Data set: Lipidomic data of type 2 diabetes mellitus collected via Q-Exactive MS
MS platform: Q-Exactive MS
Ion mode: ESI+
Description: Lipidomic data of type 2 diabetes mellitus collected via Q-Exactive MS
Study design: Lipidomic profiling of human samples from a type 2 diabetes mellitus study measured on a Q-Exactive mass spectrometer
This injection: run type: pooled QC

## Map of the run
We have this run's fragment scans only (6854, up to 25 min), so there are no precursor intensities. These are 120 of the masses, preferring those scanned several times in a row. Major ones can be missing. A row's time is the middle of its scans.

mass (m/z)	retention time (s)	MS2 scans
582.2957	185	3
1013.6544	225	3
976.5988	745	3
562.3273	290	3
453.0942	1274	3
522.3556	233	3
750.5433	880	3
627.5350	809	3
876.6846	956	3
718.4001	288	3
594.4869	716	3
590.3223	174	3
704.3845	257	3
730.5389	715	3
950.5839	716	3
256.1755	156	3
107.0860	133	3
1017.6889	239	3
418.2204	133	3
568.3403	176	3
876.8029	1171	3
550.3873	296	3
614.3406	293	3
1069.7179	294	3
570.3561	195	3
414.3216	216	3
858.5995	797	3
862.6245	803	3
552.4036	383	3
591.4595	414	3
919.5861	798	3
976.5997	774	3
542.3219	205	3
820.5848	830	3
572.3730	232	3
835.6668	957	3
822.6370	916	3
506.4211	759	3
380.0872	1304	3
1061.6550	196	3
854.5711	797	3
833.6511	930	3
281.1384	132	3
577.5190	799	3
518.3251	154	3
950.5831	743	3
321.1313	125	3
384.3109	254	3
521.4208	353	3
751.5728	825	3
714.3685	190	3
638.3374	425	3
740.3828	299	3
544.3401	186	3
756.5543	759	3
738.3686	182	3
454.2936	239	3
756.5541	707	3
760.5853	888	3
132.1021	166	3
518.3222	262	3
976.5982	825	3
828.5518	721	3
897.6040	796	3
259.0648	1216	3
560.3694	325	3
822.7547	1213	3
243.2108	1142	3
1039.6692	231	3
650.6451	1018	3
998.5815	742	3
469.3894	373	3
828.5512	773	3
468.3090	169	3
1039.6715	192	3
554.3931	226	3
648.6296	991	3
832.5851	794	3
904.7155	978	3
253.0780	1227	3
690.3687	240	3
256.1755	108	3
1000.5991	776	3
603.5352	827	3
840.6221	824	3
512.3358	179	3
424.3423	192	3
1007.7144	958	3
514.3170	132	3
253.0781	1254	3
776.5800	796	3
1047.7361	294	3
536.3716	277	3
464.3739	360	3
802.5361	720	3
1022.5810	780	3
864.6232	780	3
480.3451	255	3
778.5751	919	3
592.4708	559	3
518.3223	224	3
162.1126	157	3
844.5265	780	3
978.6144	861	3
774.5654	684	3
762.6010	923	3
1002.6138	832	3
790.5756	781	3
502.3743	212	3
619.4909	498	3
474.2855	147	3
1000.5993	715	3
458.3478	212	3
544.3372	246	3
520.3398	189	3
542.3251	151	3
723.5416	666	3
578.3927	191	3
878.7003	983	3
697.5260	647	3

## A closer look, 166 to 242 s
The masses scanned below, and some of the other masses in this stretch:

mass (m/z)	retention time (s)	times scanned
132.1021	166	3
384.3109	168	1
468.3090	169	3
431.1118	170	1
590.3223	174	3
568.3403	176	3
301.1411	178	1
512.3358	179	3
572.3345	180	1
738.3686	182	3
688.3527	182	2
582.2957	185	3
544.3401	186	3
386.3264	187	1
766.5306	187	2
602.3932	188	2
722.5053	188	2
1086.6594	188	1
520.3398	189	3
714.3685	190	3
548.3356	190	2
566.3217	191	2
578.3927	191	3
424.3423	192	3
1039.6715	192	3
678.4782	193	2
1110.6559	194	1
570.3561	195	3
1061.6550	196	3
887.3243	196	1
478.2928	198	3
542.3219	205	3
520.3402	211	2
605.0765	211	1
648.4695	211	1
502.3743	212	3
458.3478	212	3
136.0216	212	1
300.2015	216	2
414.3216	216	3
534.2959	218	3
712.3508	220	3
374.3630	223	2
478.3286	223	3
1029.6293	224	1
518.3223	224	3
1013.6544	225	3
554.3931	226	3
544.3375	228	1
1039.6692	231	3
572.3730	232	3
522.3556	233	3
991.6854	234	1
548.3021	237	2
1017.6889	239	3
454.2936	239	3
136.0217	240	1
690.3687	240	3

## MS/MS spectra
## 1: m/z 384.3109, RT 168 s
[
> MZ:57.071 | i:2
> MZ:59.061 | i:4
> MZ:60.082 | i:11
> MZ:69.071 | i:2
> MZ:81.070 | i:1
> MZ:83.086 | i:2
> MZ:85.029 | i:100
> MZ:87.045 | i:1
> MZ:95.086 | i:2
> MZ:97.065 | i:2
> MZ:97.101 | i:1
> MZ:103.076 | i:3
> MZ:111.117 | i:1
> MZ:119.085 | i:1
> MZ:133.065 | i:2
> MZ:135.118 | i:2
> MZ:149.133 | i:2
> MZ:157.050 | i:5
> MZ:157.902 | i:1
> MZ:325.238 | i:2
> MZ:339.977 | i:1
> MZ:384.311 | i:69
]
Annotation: Lipid: CAR 15:1 (C22H41NO4, [M+H]+).
Fragment ions: m/z 60.082 C3H10N+ | m/z 85.029 C4H5O2+ | m/z 157.050 C7H9O4+ | m/z 384.311 C22H42NO4+ (precursor)

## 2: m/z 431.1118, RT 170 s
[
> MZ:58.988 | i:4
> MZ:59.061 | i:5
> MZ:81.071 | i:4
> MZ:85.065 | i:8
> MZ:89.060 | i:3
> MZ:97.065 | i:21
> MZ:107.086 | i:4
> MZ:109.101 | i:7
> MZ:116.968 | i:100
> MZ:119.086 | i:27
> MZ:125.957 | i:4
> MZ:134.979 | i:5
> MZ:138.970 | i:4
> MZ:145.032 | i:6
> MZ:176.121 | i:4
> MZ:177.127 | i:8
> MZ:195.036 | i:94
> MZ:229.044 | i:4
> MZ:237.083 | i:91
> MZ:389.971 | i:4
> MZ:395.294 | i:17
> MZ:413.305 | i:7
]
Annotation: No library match. No confident formula. Fragments with one fitting formula: 119.086 C9H11+, 97.065 C6H9O+, 85.065 C5H9O+.

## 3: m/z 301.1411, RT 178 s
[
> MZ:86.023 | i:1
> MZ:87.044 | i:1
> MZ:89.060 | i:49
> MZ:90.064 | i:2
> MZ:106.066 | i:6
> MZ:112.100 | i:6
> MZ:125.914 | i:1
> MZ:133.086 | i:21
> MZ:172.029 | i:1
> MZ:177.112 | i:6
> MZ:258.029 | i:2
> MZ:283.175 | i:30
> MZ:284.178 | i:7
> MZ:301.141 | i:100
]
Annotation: Ion formula C16H22NaO4+; adduct and structure open. Possibly formed in the source.

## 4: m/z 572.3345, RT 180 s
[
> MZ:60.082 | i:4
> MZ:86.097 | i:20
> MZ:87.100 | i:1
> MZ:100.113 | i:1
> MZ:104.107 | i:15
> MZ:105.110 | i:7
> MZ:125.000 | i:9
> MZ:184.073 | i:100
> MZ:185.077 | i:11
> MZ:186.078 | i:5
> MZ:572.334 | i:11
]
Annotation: Tentative composition C29H51NO8P+.
Fragment ions: m/z 60.082 C3H10N+ | m/z 86.097 C5H12N+ | m/z 104.107 C5H14NO+ | m/z 125.000 C2H6O4P+ | m/z 184.073 C5H15NO4P+ | m/z 572.334 C29H51NO8P+ (precursor)

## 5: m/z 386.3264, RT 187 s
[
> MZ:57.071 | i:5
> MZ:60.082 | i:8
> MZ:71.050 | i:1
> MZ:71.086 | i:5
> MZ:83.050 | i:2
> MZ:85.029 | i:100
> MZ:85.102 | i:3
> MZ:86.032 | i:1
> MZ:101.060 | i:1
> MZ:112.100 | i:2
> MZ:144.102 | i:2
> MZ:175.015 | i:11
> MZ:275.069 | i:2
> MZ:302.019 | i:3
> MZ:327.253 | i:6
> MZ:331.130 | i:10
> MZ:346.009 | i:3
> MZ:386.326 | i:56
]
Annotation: Fragments are those of a acylcarnitine. Mass fits CAR 15:0, C22H43NO4, as [M+H]+.
Fragment ions: m/z 57.071 C4H9+ | m/z 60.082 C3H10N+ | m/z 71.086 C5H11+ | m/z 85.029 C4H5O2+ | m/z 386.326 C22H44NO4+ (precursor)

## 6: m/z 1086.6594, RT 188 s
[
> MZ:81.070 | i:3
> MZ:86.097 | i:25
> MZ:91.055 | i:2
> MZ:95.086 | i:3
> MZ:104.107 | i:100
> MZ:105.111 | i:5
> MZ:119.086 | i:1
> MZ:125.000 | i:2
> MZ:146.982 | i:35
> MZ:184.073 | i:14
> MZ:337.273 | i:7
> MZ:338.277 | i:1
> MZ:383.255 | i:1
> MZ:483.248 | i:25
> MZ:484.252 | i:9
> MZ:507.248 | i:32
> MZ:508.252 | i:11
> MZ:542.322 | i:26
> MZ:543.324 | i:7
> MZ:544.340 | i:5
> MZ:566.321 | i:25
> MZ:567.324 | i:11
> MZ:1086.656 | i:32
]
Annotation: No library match. No confident formula. Fragments with one fitting formula: 104.107 C5H14NO+, 86.097 C5H12N+.

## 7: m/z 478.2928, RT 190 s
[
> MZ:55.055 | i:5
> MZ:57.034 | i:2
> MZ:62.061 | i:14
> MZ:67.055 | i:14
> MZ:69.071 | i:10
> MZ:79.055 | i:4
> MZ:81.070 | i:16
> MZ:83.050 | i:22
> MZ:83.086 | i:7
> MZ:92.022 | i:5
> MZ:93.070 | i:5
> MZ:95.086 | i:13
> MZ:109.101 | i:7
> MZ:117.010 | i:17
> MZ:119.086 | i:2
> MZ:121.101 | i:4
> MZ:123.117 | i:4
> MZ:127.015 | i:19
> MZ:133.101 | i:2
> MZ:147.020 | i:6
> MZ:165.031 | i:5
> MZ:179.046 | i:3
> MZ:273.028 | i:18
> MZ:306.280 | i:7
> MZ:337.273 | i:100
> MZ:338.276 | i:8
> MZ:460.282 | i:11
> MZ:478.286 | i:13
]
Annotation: LPE 18:2, C23H44NO7P, [M+H]+; lysophosphatidylethanolamine by its class-specific fragments.
Fragment ions: m/z 55.055 C4H7+ | m/z 62.061 C2H8NO+ | m/z 67.055 C5H7+ | m/z 69.071 C5H9+ | m/z 79.055 C6H7+ | m/z 81.070 C6H9+ | m/z 83.050 C5H7O+ | m/z 83.086 C6H11+ | m/z 93.070 C7H9+ | m/z 95.086 C7H11+ | m/z 109.101 C8H13+ | m/z 123.117 C9H15+ | m/z 127.015 C2H8O4P+ | m/z 147.020 C5H8O3P+ | m/z 165.031 C5H10O4P+ | m/z 306.280 C20H36NO+ loss of C3H9O6P

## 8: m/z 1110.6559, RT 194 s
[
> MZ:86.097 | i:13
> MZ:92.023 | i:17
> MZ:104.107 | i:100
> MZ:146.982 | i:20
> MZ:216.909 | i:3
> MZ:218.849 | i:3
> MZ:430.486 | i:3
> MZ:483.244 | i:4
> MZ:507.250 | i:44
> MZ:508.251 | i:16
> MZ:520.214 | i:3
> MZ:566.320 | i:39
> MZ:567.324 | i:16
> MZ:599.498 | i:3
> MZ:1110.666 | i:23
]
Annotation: Tentative composition C56H100N2NaO14P2+. What was isolated is the M+1 isotope of that ion.

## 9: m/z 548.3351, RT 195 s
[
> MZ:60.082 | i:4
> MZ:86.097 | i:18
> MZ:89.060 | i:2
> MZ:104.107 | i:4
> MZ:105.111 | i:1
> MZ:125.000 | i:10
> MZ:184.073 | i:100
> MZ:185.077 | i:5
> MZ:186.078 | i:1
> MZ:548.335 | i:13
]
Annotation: Ion formula C27H51NO8P+; adduct and structure open.
Fragment ions: m/z 86.097 C5H12N+ | m/z 104.107 C5H14NO+ | m/z 125.000 C2H6O4P+ | m/z 184.073 C5H15NO4P+ | m/z 548.335 C27H51NO8P+ (precursor)

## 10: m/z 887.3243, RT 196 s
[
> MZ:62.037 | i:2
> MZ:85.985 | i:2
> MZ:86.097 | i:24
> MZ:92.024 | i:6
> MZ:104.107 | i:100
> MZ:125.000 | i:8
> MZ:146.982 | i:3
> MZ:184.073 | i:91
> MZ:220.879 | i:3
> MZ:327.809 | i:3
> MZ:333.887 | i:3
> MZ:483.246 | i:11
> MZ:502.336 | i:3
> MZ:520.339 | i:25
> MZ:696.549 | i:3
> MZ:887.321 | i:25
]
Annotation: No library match. No confident formula. Fragments with one fitting formula: 104.107 C5H14NO+, 92.024 C4H2N3+, 86.097 C5H12N+.

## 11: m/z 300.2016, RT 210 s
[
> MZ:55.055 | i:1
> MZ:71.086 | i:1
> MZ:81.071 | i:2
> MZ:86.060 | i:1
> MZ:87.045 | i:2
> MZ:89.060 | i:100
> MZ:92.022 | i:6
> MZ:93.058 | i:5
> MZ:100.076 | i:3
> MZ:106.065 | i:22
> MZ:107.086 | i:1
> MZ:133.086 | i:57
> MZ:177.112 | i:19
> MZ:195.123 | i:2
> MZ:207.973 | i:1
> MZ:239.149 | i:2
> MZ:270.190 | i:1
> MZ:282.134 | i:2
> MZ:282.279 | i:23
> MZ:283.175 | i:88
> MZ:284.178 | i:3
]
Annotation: Ion formula C12H30NO7+; adduct and structure open. Likely class: Organooxygen compounds.
Fragment ions: m/z 89.060 C4H9O2+ | m/z 133.086 C6H13O3+

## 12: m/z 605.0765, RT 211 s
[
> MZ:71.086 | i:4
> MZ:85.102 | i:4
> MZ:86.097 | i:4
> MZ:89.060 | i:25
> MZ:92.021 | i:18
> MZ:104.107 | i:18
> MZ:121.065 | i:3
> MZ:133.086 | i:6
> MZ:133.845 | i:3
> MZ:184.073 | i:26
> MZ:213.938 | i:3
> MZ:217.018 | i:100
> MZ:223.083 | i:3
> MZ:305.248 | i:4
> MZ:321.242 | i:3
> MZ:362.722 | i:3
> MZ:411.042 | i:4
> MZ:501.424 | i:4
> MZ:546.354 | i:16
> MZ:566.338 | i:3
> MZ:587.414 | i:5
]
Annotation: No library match. No confident formula. Fragments with one fitting formula: 104.107 C5H14NO+, 89.060 C4H9O2+.

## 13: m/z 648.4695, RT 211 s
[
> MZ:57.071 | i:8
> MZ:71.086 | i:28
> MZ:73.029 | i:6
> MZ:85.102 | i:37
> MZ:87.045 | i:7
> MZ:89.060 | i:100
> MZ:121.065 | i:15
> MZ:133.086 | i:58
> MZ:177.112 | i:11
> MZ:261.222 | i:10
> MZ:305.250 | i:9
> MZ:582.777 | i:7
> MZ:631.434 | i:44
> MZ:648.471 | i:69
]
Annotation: Likely formula C34H62O10 ([M+NH4]+, ion C34H66NO10+). Likely class: Phenol ethers.
Fragment ions: m/z 57.071 C4H9+ | m/z 71.086 C5H11+ | m/z 73.029 C3H5O2+ | m/z 85.102 C6H13+ | m/z 87.045 C4H7O2+ | m/z 121.065 C8H9O+ | m/z 261.222 C18H29O+ | m/z 648.471 C34H66NO10+ (precursor)
Ranked candidates for C34H62O10 [M+NH4]+: CCCCCCCCCCc1ccc(OCCOCCOCCOCCOCCOCCOCCOCCOCCO)cc1 (in silico) 15% | CCCCCCCCCc1ccc(OCCOCCCOCCOCCOCCOCCOCCOCCOCCO)cc1 (in silico) 3% | none of these 82%

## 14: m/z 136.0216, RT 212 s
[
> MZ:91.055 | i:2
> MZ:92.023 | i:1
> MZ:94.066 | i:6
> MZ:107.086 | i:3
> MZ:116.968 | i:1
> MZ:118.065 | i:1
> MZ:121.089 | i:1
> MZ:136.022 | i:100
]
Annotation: Tentative composition C7H6NS+. This spectrum alone may not be enough to confirm it.

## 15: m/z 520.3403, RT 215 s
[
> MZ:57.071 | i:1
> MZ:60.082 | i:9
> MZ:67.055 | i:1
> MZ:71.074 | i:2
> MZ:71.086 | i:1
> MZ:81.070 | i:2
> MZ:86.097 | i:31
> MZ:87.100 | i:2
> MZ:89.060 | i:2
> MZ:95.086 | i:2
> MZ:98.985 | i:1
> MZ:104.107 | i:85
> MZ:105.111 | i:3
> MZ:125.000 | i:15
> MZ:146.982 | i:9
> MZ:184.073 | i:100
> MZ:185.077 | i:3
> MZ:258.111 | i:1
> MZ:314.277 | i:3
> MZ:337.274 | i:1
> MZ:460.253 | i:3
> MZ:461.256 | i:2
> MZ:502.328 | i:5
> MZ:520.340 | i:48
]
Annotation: Likely formula C26H50NO7P ([M+H]+, ion C26H51NO7P+). Likely class: Glycerophospholipids.
Fragment ions: m/z 60.082 C3H10N+ | m/z 86.097 C5H12N+ | m/z 104.107 C5H14NO+ | m/z 125.000 C2H6O4P+ | m/z 184.073 C5H15NO4P+ | m/z 520.340 C26H51NO7P+ (precursor)

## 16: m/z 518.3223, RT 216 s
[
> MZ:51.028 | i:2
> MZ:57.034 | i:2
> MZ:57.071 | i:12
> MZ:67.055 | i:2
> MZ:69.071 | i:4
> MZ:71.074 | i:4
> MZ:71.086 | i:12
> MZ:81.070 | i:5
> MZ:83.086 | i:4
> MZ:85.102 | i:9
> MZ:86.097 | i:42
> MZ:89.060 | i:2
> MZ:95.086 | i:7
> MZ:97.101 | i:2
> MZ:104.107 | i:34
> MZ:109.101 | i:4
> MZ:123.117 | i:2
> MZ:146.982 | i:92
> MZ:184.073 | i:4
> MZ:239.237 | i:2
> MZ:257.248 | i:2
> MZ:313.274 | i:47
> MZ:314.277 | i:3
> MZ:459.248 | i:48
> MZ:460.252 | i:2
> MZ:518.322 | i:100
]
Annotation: Ion formula C24H50NNaO7P+; adduct and structure open. Likely class: Glycerophospholipids.
Fragment ions: m/z 57.071 C4H9+ | m/z 69.071 C5H9+ | m/z 71.086 C5H11+ | m/z 81.070 C6H9+ | m/z 83.086 C6H11+ | m/z 85.102 C6H13+ | m/z 86.097 C5H12N+ | m/z 95.086 C7H11+ | m/z 104.107 C5H14NO+ | m/z 109.101 C8H13+ | m/z 146.982 C2H5NaO4P+ | m/z 518.322 C24H50NNaO7P+ (precursor)

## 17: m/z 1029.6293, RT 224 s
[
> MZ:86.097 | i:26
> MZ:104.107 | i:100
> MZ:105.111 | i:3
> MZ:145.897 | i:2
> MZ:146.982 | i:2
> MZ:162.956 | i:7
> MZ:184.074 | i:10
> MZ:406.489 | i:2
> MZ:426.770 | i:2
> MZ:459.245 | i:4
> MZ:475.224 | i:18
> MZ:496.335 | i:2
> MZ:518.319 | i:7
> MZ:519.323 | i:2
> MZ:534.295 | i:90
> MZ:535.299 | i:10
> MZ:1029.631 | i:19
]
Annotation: Ion formula C48H100KN2O14P2+; adduct and structure open. Another ion of the same compound would help confirm this.
Fragment ions: m/z 86.097 C5H12N+ | m/z 104.107 C5H14NO+ | m/z 162.956 C2H5KO4P+ | m/z 1029.631 C48H100KN2O14P2+ (precursor)

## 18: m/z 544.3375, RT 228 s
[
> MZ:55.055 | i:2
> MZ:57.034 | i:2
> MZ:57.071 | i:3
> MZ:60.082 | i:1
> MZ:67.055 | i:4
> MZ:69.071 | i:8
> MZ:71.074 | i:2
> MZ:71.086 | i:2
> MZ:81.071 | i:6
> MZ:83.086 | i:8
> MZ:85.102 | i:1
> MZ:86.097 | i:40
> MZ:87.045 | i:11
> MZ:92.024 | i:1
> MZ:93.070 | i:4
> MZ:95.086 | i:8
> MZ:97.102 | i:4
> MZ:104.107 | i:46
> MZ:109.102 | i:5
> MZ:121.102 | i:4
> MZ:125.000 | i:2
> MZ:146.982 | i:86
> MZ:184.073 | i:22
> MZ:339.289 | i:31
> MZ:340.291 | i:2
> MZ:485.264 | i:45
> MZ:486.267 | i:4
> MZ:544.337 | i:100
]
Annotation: Ion formula C26H52NNaO7P+; adduct and structure open. Likely class: Glycerophospholipids.
Fragment ions: m/z 67.055 C5H7+ | m/z 69.071 C5H9+ | m/z 81.071 C6H9+ | m/z 83.086 C6H11+ | m/z 86.097 C5H12N+ | m/z 87.045 C4H7O2+ | m/z 93.070 C7H9+ | m/z 95.086 C7H11+ | m/z 97.102 C7H13+ | m/z 104.107 C5H14NO+ | m/z 109.102 C8H13+ | m/z 121.102 C9H13+ | m/z 146.982 C2H5NaO4P+ | m/z 339.289 C19H40NaO3+ | m/z 485.264 C23H43NaO7P+ loss of C3H9N | m/z 544.337 C26H52NNaO7P+ (precursor)

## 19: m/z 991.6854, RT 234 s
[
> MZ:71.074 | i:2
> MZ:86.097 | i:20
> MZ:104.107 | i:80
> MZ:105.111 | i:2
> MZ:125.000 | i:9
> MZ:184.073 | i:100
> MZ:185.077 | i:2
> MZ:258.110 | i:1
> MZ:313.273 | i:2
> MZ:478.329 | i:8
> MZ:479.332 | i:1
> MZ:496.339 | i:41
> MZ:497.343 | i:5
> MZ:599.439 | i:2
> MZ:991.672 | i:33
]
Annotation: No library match. No confident formula. Fragments with one fitting formula: 104.107 C5H14NO+, 86.097 C5H12N+.

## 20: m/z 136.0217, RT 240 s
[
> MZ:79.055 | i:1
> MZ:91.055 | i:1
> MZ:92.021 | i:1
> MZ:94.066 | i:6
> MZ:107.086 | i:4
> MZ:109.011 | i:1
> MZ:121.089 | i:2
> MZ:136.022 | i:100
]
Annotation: Tentative composition C7H6NS+. This spectrum alone may not be enough to confirm it.

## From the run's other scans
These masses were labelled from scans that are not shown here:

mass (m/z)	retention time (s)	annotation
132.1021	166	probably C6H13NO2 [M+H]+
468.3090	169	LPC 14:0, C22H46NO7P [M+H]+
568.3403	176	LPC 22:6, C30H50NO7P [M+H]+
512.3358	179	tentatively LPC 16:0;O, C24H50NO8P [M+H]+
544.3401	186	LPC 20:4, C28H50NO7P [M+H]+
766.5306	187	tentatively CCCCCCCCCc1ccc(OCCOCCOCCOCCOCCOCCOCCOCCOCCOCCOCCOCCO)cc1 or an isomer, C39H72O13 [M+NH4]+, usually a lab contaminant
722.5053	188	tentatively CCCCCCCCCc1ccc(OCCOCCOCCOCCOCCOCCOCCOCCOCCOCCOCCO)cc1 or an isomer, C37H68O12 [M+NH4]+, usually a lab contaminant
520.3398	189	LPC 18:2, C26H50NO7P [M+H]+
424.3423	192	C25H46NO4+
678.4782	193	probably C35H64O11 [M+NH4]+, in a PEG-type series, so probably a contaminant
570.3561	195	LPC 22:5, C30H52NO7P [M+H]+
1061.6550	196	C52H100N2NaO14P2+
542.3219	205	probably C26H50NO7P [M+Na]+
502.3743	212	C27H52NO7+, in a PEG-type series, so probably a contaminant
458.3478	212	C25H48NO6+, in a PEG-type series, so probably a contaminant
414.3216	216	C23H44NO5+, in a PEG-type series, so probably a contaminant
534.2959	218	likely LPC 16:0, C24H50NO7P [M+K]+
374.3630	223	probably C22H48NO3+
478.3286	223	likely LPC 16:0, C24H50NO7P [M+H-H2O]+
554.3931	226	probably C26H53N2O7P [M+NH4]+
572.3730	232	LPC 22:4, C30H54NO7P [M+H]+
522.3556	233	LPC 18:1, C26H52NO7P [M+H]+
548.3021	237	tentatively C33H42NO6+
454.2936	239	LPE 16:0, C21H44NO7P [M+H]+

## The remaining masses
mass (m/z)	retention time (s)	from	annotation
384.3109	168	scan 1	CAR 15:1, C22H41NO4 [M+H]+
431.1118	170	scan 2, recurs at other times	not assigned (perhaps background, or a peak's tail)
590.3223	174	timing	probably [M+Na]+ of the molecule that gives 568.3403 (LPC 22:6)
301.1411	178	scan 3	probably C16H22NaO4+
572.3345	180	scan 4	tentatively C29H51NO8P+
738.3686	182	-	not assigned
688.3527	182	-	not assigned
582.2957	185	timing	probably [M+K]+ of the molecule that gives 544.3401 (LPC 20:4)
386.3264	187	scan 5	CAR 15:0, C22H43NO4 [M+H]+
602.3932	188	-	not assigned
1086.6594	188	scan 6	not assigned
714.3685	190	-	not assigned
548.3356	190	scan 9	C27H51NO8P+
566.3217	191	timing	probably [M+Na]+ of the molecule that gives 544.3401 (LPC 20:4)
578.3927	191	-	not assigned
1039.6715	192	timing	probably [2M+H]+ of the molecule that gives 520.3398 (LPC 18:2)
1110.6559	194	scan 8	perhaps an isotope peak of C56H100N2NaO14P2+
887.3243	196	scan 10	not assigned
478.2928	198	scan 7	LPE 18:2, C23H44NO7P [M+H]+
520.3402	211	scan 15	probably C26H50NO7P [M+H]+
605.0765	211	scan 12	not assigned
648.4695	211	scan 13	probably C34H62O10 [M+NH4]+
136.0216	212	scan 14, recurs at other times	tentatively C7H6NS+ (perhaps background, or a peak's tail)
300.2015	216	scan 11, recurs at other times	C12H30NO7+ (perhaps background, or a peak's tail)
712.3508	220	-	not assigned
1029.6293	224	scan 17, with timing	probably [2M+K]+ of the molecule that gives 478.3286 (likely LPC 16:0)
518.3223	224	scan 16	C24H50NNaO7P+
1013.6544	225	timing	probably [2M+Na]+ of the molecule that gives 478.3286 (likely LPC 16:0)
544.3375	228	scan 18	C26H52NNaO7P+
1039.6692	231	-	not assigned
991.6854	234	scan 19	not assigned
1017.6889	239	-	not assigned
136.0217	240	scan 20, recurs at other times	tentatively C7H6NS+ (perhaps background, or a peak's tail)
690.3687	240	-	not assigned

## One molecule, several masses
- At 176 s, 2 masses probably come from one molecule, LPC 22:6 (C30H50NO7P): 568.3403 [M+H]+ and 590.3223 [M+Na]+.
- At 186 s, 3 masses probably come from one molecule, LPC 20:4 (C28H50NO7P): 544.3401 [M+H]+, 566.3217 [M+Na]+ and 582.2957 [M+K]+.
- At 189 s, 2 masses probably come from one molecule, LPC 18:2 (C26H50NO7P): 520.3398 [M+H]+ and 1039.6715 [2M+H]+.
- At 223 s, 3 masses probably come from one molecule, likely LPC 16:0 (C24H50NO7P): 478.3286 [M+H-H2O]+, 1013.6544 [2M+Na]+ and 1029.6293 [2M+K]+.